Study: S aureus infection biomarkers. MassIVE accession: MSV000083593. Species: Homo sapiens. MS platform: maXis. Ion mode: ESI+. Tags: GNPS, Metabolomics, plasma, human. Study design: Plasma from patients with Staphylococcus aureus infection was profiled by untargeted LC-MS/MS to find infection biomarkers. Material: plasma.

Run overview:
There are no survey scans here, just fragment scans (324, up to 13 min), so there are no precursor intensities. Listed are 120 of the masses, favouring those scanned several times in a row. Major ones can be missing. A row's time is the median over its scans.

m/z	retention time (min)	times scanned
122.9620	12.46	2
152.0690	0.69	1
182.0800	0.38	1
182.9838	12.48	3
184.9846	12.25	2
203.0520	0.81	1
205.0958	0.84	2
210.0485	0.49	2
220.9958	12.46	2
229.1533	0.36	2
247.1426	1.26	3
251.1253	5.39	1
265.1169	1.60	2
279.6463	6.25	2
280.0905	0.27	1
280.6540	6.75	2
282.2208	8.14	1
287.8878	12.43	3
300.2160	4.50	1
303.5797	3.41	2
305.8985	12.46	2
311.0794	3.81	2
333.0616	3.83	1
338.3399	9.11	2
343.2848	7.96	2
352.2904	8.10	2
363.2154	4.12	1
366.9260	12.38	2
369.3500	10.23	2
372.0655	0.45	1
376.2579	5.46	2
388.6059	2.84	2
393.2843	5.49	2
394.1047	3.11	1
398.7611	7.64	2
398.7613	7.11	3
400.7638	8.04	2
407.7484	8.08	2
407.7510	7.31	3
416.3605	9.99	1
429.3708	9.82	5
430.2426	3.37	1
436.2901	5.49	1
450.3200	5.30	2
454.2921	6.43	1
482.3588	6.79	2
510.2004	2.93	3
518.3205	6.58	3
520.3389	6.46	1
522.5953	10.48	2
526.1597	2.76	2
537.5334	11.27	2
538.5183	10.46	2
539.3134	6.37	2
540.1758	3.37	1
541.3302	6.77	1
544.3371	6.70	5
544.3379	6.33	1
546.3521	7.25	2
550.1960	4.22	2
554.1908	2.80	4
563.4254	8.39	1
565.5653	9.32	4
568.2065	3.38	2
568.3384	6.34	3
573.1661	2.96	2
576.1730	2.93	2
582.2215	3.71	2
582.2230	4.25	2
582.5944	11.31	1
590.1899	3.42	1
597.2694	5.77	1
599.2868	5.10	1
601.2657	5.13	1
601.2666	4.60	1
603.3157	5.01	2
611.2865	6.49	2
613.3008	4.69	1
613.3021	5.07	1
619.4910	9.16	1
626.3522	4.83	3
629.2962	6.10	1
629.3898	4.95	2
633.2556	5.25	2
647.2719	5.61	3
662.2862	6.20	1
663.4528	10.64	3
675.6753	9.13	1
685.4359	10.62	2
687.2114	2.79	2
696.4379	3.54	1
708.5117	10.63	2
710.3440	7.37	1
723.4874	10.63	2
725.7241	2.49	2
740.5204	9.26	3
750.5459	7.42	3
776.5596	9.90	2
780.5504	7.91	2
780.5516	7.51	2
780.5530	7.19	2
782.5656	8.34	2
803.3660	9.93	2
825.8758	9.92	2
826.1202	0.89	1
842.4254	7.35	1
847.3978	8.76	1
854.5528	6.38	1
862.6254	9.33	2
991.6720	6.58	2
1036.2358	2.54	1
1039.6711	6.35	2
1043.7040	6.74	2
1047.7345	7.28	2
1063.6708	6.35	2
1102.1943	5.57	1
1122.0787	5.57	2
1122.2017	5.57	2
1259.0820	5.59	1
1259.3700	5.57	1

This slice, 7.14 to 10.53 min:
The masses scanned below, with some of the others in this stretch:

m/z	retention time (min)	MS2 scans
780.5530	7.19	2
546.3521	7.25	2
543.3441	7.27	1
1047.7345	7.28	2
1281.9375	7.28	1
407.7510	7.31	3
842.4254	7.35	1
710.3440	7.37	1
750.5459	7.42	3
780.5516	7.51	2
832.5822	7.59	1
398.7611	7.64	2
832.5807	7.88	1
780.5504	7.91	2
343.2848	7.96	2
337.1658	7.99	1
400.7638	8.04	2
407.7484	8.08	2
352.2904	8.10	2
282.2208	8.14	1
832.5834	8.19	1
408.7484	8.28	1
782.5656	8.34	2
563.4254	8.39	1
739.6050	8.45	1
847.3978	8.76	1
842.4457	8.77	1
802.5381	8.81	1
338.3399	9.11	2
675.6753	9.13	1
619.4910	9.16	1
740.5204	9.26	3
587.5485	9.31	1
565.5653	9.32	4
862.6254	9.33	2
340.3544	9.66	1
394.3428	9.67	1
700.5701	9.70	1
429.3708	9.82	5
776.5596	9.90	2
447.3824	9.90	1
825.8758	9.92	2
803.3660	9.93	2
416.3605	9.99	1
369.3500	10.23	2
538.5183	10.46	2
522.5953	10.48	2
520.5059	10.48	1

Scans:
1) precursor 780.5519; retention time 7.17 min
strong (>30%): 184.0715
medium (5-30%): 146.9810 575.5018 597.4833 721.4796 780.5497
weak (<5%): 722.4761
Best ion formula, uncertain: C42H80NNaO8P+.
Fragment ions:
- 780.5497 C42H80NNaO8P+ (precursor)
- 146.9810 C2H5NaO4P+

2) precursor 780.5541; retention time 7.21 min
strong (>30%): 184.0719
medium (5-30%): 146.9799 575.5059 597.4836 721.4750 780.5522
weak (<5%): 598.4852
Best ion formula, uncertain: C42H80NNaO8P+. Class: Glycerophospholipids.
Fragment ions:
- 780.5522 C42H80NNaO8P+ (precursor)
- 721.4750 C39H71NaO8P+
- 146.9799 C2H5NaO4P+

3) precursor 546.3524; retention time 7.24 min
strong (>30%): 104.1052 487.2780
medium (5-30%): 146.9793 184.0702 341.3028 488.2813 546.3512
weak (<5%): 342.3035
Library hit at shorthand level: LPC 18:0 | C26H54NO7P | [M+Na]+.
Fragment ions:
- 546.3512 C26H54NNaO7P+ (precursor)
- 487.2780 C23H45NaO7P+
- 341.3028 C21H41O3+
- 104.1052 C5H14NO+

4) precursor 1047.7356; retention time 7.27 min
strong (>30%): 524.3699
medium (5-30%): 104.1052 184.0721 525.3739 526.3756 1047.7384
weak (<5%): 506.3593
Comes out with scan 3, and the two masses fit one molecule, C26H54NO7P, as [M+Na]+ there and [2M+H]+ here. That would make the ion C52H109N2O14P2+.

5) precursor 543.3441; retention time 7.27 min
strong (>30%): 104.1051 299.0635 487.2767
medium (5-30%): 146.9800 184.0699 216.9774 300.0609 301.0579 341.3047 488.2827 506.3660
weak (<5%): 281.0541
Mass differences fit C4H8 to 487.2767. By mass alone: 104.1051 C5H14NO+. Formula: undetermined. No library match.

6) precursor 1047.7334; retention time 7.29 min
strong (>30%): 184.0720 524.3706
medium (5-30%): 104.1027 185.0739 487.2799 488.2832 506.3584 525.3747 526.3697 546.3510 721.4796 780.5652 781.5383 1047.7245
Comes out with scan 3, and together they fit one molecule, C26H54NO7P, as [M+Na]+ there and [2M+H]+ here. That would make the ion C52H109N2O14P2+.

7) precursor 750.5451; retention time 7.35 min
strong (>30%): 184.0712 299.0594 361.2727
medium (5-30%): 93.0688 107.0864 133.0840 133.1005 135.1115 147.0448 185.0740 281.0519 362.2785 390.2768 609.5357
Best ion formula, uncertain: C43H77NO7P+. This scan alone may not settle the call.
Fragment ions:
- 390.2768 C27H36NO+
- 361.2727 C23H37O3+
- 184.0712 C5H15NO4P+
- 133.1005 C10H13+
- 93.0688 C7H9+

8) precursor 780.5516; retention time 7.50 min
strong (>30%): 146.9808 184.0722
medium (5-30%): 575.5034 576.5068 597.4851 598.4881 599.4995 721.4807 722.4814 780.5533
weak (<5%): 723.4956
Best ion formula, uncertain: C42H80NNaO8P+. Class: Glycerophospholipids.
Fragment ions:
- 780.5533 C42H80NNaO8P+ (precursor)
- 146.9808 C2H5NaO4P+

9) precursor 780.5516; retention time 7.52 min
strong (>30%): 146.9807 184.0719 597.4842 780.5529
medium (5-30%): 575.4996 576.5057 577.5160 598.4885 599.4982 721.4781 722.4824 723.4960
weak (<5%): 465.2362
Best ion formula, uncertain: C42H80NNaO8P+.
Fragment ions:
- 780.5529 C42H80NNaO8P+ (precursor)
- 465.2362 C23H39NaO6P+
- 146.9807 C2H5NaO4P+

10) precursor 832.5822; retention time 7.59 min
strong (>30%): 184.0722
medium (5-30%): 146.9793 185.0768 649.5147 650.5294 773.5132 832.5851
Best ion formula, uncertain: C46H84NNaO8P+.

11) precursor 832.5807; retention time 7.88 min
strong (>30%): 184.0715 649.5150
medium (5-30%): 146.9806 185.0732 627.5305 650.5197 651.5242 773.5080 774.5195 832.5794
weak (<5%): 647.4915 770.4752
Best ion formula, uncertain: C46H84NNaO8P+.
Fragment ions:
- 832.5794 C46H84NNaO8P+ (precursor)
- 773.5080 C43H75NaO8P+
- 146.9806 C2H5NaO4P+

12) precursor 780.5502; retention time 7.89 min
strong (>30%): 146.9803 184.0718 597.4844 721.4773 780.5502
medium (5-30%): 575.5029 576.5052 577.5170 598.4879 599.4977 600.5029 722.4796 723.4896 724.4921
Ion C42H80NNaO8P+, likely [M+Na]+ of C42H80NO8P; structure open.
Fragment ions:
- 780.5502 C42H80NNaO8P+ (precursor)
- 723.4896 C39H73NaO8P+
- 721.4773 C39H71NaO8P+
- 146.9803 C2H5NaO4P+

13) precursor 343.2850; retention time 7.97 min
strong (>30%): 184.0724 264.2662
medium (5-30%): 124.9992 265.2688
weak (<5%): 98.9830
Ranked ion formulas (unconfirmed): C21H35N4+, score 0.35. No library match.

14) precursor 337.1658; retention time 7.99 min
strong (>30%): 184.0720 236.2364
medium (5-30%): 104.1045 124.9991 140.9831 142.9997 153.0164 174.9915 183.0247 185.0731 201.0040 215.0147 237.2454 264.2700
Reads as metal adduct ion. This scan alone may not settle the call.

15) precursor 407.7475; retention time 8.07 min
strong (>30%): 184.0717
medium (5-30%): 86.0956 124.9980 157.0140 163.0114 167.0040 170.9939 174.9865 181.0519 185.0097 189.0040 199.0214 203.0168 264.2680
By mass alone: 86.0956 C5H12N+. Formula: undetermined. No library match.

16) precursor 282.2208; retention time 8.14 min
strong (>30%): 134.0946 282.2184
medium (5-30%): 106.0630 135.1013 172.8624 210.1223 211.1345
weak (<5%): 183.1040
Tentatively N-phenyl-4-(2,4,4-trimethylpentan-2-yl)aniline, CC(C)(C)CC(C)(C)c1ccc(Nc2ccccc2)cc1 (C20H27N, [M+H]+).
Fragment ions:
- 282.2184 C20H28N+ (precursor)
- 211.1345 C15H17N+•
- 134.0946 C9H12N+
Structure candidates for C20H27N [M+H]+, most likely first:
- 57% N-phenyl-4-(2,4,4-trimethylpentan-2-yl)aniline, CC(C)(C)CC(C)(C)c1ccc(Nc2ccccc2)cc1
- 10% DBDPA, CC(C)(C)c1ccc(Nc2ccc(C(C)(C)C)cc2)cc1
- 6% 4-(2-methylheptan-2-yl)-N-phenylaniline, CCCCCC(C)(C)c1ccc(Nc2ccccc2)cc1
- 27% something else

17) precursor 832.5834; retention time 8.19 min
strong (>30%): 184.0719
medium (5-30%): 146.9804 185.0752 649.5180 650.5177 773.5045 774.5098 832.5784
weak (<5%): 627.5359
Best ion formula, uncertain: C46H84NNaO8P+.
Fragment ions:
- 832.5784 C46H84NNaO8P+ (precursor)
- 773.5045 C43H75NaO8P+
- 649.5180 C43H69O4+
- 627.5359 C36H77NaO4P+
- 146.9804 C2H5NaO4P+

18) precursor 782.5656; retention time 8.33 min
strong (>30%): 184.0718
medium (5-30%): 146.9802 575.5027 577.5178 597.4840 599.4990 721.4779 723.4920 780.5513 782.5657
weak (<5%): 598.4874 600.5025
Best ion formula, uncertain: C42H82NNaO8P+.
Fragment ions:
- 782.5657 C42H82NNaO8P+ (precursor)
- 723.4920 C39H73NaO8P+
- 146.9802 C2H5NaO4P+

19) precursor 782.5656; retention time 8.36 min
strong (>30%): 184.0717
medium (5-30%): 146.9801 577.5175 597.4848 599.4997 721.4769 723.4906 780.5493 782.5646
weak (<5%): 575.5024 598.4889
Best ion formula, uncertain: C44H81NO8P+. Class: Glycerophospholipids.
Fragment ions:
- 782.5646 C44H81NO8P+ (precursor)
- 723.4906 C41H72O8P+
- 599.4997 C39H67O4+
- 575.5024 C37H67O4+
- 184.0717 C5H15NO4P+

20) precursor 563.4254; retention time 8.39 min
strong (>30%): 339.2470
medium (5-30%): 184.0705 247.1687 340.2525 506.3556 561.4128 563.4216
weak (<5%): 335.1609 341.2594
Ion C32H60NaO6+, likely [M+Na]+ of C32H60O6; structure open. This scan alone may not settle the call.
Fragment ions:
- 563.4216 C32H60NaO6+ (precursor)
- 339.2470 C18H36NaO4+
- 247.1687 C16H23O2+

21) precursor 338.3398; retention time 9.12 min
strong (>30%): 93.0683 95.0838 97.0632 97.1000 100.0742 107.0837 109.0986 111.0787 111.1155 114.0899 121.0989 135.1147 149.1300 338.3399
Tentatively the lipid FA 22:1 amide (C22H43NO, [M+H]+).
Fragment ions:
- 338.3399 C22H44NO+ (precursor)
- 135.1147 C10H15+
- 114.0899 C6H12NO+
- 111.1155 C8H15+
- 111.0787 C7H11O+
- 107.0837 C8H11+
- 100.0742 C5H10NO+
- 97.1000 C7H13+
- 97.0632 C6H9O+
- 95.0838 C7H11+
- 93.0683 C7H9+

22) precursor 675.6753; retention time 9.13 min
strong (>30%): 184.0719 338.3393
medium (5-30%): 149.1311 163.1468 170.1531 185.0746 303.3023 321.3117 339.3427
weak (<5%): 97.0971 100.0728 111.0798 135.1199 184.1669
Comes out with scan 21, and the two masses fit one molecule, C22H43NO, as [M+H]+ there and [2M+H]+ here. From this scan alone: Possibly a dimer of the ion at 338.3393. By mass alone: 163.1468 C12H19+, 149.1311 C11H17+. Formula: undetermined. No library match.

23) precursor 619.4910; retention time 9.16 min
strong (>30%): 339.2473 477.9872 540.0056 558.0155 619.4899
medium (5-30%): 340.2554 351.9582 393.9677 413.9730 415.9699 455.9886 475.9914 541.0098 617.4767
Best ion formula, uncertain: C36H68NaO6+. This ion alone may not settle the call. Some main peaks are unassigned, so the spectrum may be mixed.

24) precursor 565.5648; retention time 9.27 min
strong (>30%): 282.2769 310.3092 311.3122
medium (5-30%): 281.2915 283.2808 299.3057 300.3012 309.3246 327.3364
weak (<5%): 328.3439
[M+H]+ of C36H72N2O2; probably N-[2-(hexadecanoylamino)ethyl]octadecanamide, CCCCCCCCCCCCCCCCCC(=O)NCCNC(=O)CCCCCCCCCCCCCCC or a near isomer.
Fragment ions:
- 327.3364 C20H43N2O+
- 310.3092 C20H40NO+
- 309.3246 C20H41N2+
- 282.2769 C18H36NO+
- 281.2915 C18H37N2+

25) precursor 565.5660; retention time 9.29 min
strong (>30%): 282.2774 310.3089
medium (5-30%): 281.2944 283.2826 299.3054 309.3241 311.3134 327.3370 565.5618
[M+H]+ of C36H72N2O2; probably N-[2-(hexadecanoylamino)ethyl]octadecanamide, CCCCCCCCCCCCCCCCCC(=O)NCCNC(=O)CCCCCCCCCCCCCCC or a near isomer. Class: Fatty Acyls.
Fragment ions:
- 565.5618 C36H73N2O2+ (precursor)
- 310.3089 C20H40NO+
- 309.3241 C20H41N2+
- 299.3054 C18H39N2O+
- 282.2774 C18H36NO+
- 281.2944 C18H37N2+

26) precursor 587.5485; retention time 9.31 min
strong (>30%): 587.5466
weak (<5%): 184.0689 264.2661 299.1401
Comes out with scan 24, and the two masses fit one molecule, C36H72N2O2, as [M+H]+ there and [M+Na]+ here. So this ion is probably C36H72N2NaO2+.

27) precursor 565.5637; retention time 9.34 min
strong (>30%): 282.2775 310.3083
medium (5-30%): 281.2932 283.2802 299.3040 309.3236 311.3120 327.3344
[M+H]+ of C36H72N2O2; probably N-[2-(hexadecanoylamino)ethyl]octadecanamide, CCCCCCCCCCCCCCCCCC(=O)NCCNC(=O)CCCCCCCCCCCCCCC or a near isomer.
Fragment ions:
- 327.3344 C20H43N2O+
- 310.3083 C20H40NO+
- 309.3236 C20H41N2+
- 299.3040 C18H39N2O+
- 282.2775 C18H36NO+
- 281.2932 C18H37N2+

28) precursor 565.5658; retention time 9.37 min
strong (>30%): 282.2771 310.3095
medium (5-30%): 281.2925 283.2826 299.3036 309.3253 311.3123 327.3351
[M+H]+ of C36H72N2O2; probably N-[2-(hexadecanoylamino)ethyl]octadecanamide, CCCCCCCCCCCCCCCCCC(=O)NCCNC(=O)CCCCCCCCCCCCCCC or a near isomer.
Fragment ions:
- 327.3351 C20H43N2O+
- 310.3095 C20H40NO+
- 309.3253 C20H41N2+
- 299.3036 C18H39N2O+
- 282.2771 C18H36NO+
- 281.2925 C18H37N2+

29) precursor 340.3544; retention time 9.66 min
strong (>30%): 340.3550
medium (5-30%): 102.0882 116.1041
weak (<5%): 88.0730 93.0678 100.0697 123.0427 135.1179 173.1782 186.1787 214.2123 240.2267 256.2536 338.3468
Best ion formula, uncertain: C22H46NO+. This scan alone may not settle the call.

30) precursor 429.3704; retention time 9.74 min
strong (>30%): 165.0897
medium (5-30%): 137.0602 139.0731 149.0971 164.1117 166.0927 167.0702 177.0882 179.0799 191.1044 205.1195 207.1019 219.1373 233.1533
The ion is C29H49O2+. This scan alone may not settle the call.
Fragment ions:
- 233.1533 C15H21O2+
- 219.1373 C14H19O2+
- 205.1195 C13H17O2+
- 191.1044 C12H15O2+
- 165.0897 C10H13O2+
- 139.0731 C8H11O2+

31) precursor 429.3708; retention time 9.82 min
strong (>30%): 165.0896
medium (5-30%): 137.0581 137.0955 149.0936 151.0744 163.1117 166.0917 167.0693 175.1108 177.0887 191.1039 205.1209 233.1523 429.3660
Best ion formula, uncertain: C29H49O2+.
Fragment ions:
- 429.3660 C29H49O2+ (precursor)
- 233.1523 C15H21O2+
- 205.1209 C13H17O2+
- 191.1039 C12H15O2+
- 177.0887 C11H13O2+
- 175.1108 C12H15O+
- 165.0896 C10H13O2+
- 163.1117 C11H15O+
- 151.0744 C9H11O2+
- 137.0955 C9H13O+
- 137.0581 C8H9O2+

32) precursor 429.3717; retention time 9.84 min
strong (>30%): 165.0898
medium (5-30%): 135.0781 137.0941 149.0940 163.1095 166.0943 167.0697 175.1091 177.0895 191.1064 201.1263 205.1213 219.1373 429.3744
Best ion formula, uncertain: C29H49O2+.
Fragment ions:
- 429.3744 C29H49O2+ (precursor)
- 219.1373 C14H19O2+
- 205.1213 C13H17O2+
- 201.1263 C14H17O+
- 191.1064 C12H15O2+
- 177.0895 C11H13O2+
- 175.1091 C12H15O+
- 165.0898 C10H13O2+
- 163.1095 C11H15O+
- 149.0940 C10H13O+
- 137.0941 C9H13O+

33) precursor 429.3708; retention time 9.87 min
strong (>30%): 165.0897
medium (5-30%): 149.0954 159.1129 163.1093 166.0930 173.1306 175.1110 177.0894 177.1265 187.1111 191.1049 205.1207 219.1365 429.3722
Ion C29H49O2+, likely [M+H]+ of C29H48O2; structure open.
Fragment ions:
- 429.3722 C29H49O2+ (precursor)
- 219.1365 C14H19O2+
- 205.1207 C13H17O2+
- 191.1049 C12H15O2+
- 187.1111 C13H15O+
- 177.1265 C12H17O+
- 177.0894 C11H13O2+
- 175.1110 C12H15O+
- 173.1306 C13H17+
- 165.0897 C10H13O2+
- 163.1093 C11H15O+
- 149.0954 C10H13O+

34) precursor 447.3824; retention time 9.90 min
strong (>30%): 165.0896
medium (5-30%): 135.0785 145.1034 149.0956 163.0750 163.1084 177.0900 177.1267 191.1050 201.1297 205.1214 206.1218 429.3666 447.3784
Ion C29H51O3+, likely [M+H]+ of C29H50O3; structure open.
Fragment ions:
- 447.3784 C29H51O3+ (precursor)
- 429.3666 C29H49O2+
- 205.1214 C13H17O2+
- 191.1050 C12H15O2+
- 177.1267 C12H17O+
- 177.0900 C11H13O2+
- 165.0896 C10H13O2+
- 163.0750 C10H11O2+
- 149.0956 C10H13O+
- 135.0785 C9H11O+

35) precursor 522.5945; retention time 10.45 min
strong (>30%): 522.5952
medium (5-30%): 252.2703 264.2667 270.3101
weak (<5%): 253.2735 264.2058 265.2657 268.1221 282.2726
Best ion formula, uncertain: C36H76N+.

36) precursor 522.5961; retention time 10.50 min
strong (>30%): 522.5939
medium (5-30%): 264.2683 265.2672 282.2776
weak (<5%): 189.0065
The ion is C36H76N+.

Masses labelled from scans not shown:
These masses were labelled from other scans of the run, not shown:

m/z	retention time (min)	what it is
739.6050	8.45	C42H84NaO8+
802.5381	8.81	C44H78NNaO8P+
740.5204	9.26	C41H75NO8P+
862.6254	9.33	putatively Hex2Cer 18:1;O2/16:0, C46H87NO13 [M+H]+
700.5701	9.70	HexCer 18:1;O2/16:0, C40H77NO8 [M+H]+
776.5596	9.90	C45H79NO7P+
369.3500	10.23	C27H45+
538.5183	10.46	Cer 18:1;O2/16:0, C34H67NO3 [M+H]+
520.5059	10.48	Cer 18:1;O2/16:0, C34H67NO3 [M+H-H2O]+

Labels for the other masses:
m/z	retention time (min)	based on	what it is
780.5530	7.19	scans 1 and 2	tentatively C42H80NNaO8P+
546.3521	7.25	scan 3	putatively LPC 18:0, C26H54NO7P [M+Na]+
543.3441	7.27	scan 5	unassigned
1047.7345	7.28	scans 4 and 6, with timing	probably [2M+H]+ of the molecule that gives 546.3521 (putatively LPC 18:0)
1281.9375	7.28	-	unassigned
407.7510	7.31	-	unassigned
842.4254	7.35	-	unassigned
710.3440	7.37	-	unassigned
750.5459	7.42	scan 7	tentatively C43H77NO7P+
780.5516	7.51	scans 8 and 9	tentatively C42H80NNaO8P+
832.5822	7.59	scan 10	tentatively C46H84NNaO8P+
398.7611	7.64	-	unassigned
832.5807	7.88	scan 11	tentatively C46H84NNaO8P+
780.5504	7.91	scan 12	probably C42H80NO8P [M+Na]+
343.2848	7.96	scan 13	unassigned
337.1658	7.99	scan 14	probably a metal adduct ion
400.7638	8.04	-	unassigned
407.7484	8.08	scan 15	unassigned
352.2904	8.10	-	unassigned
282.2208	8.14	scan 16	tentatively N-phenyl-4-(2,4,4-trimethylpentan-2-yl)aniline, C20H27N [M+H]+, usually a lab contaminant
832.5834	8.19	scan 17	tentatively C46H84NNaO8P+
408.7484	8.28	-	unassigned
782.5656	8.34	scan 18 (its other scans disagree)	tentatively C42H82NNaO8P+
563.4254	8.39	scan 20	probably C32H60O6 [M+Na]+
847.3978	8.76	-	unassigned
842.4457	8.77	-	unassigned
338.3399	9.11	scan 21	tentatively FA 22:1 amide, C22H43NO [M+H]+, usually a lab contaminant
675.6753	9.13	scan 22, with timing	probably [2M+H]+ of the molecule that gives 338.3399 (tentatively FA 22:1 amide), usually a lab contaminant
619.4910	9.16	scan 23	tentatively C36H68NaO6+ (the spectrum may be mixed)
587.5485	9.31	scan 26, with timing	probably [M+Na]+ of the molecule that gives 565.5653 (likely N-[2-(hexadecanoylamino)ethyl]octadecanamide or an isomer), usually a lab contaminant
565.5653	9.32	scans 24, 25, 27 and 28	likely N-[2-(hexadecanoylamino)ethyl]octadecanamide or an isomer, C36H72N2O2 [M+H]+, usually a lab contaminant
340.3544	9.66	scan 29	tentatively C22H46NO+
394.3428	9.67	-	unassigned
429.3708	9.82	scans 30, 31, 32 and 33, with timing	probably [M+H-H2O]+ of the molecule that gives 447.3824 (C29H50O3)
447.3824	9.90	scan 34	probably C29H50O3 [M+H]+
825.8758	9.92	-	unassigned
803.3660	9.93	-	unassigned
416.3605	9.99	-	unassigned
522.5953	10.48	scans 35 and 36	tentatively C36H76N+

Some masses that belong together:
- At 7.25 min, 2 masses probably come from one molecule, putatively LPC 18:0 (C26H54NO7P): 546.3521 [M+Na]+ and 1047.7345 [2M+H]+.
- At 9.11 min, 2 masses probably come from one molecule, tentatively FA 22:1 amide (C22H43NO), usually a lab contaminant: 338.3399 [M+H]+ and 675.6753 [2M+H]+.
- At 9.32 min, 2 masses probably come from one molecule, likely N-[2-(hexadecanoylamino)ethyl]octadecanamide or an isomer (C36H72N2O2), usually a lab contaminant: 565.5653 [M+H]+ and 587.5485 [M+Na]+.
- At 9.90 min, 2 masses probably come from one molecule, C29H50O3: 447.3824 [M+H]+ and 429.3708 [M+H-H2O]+.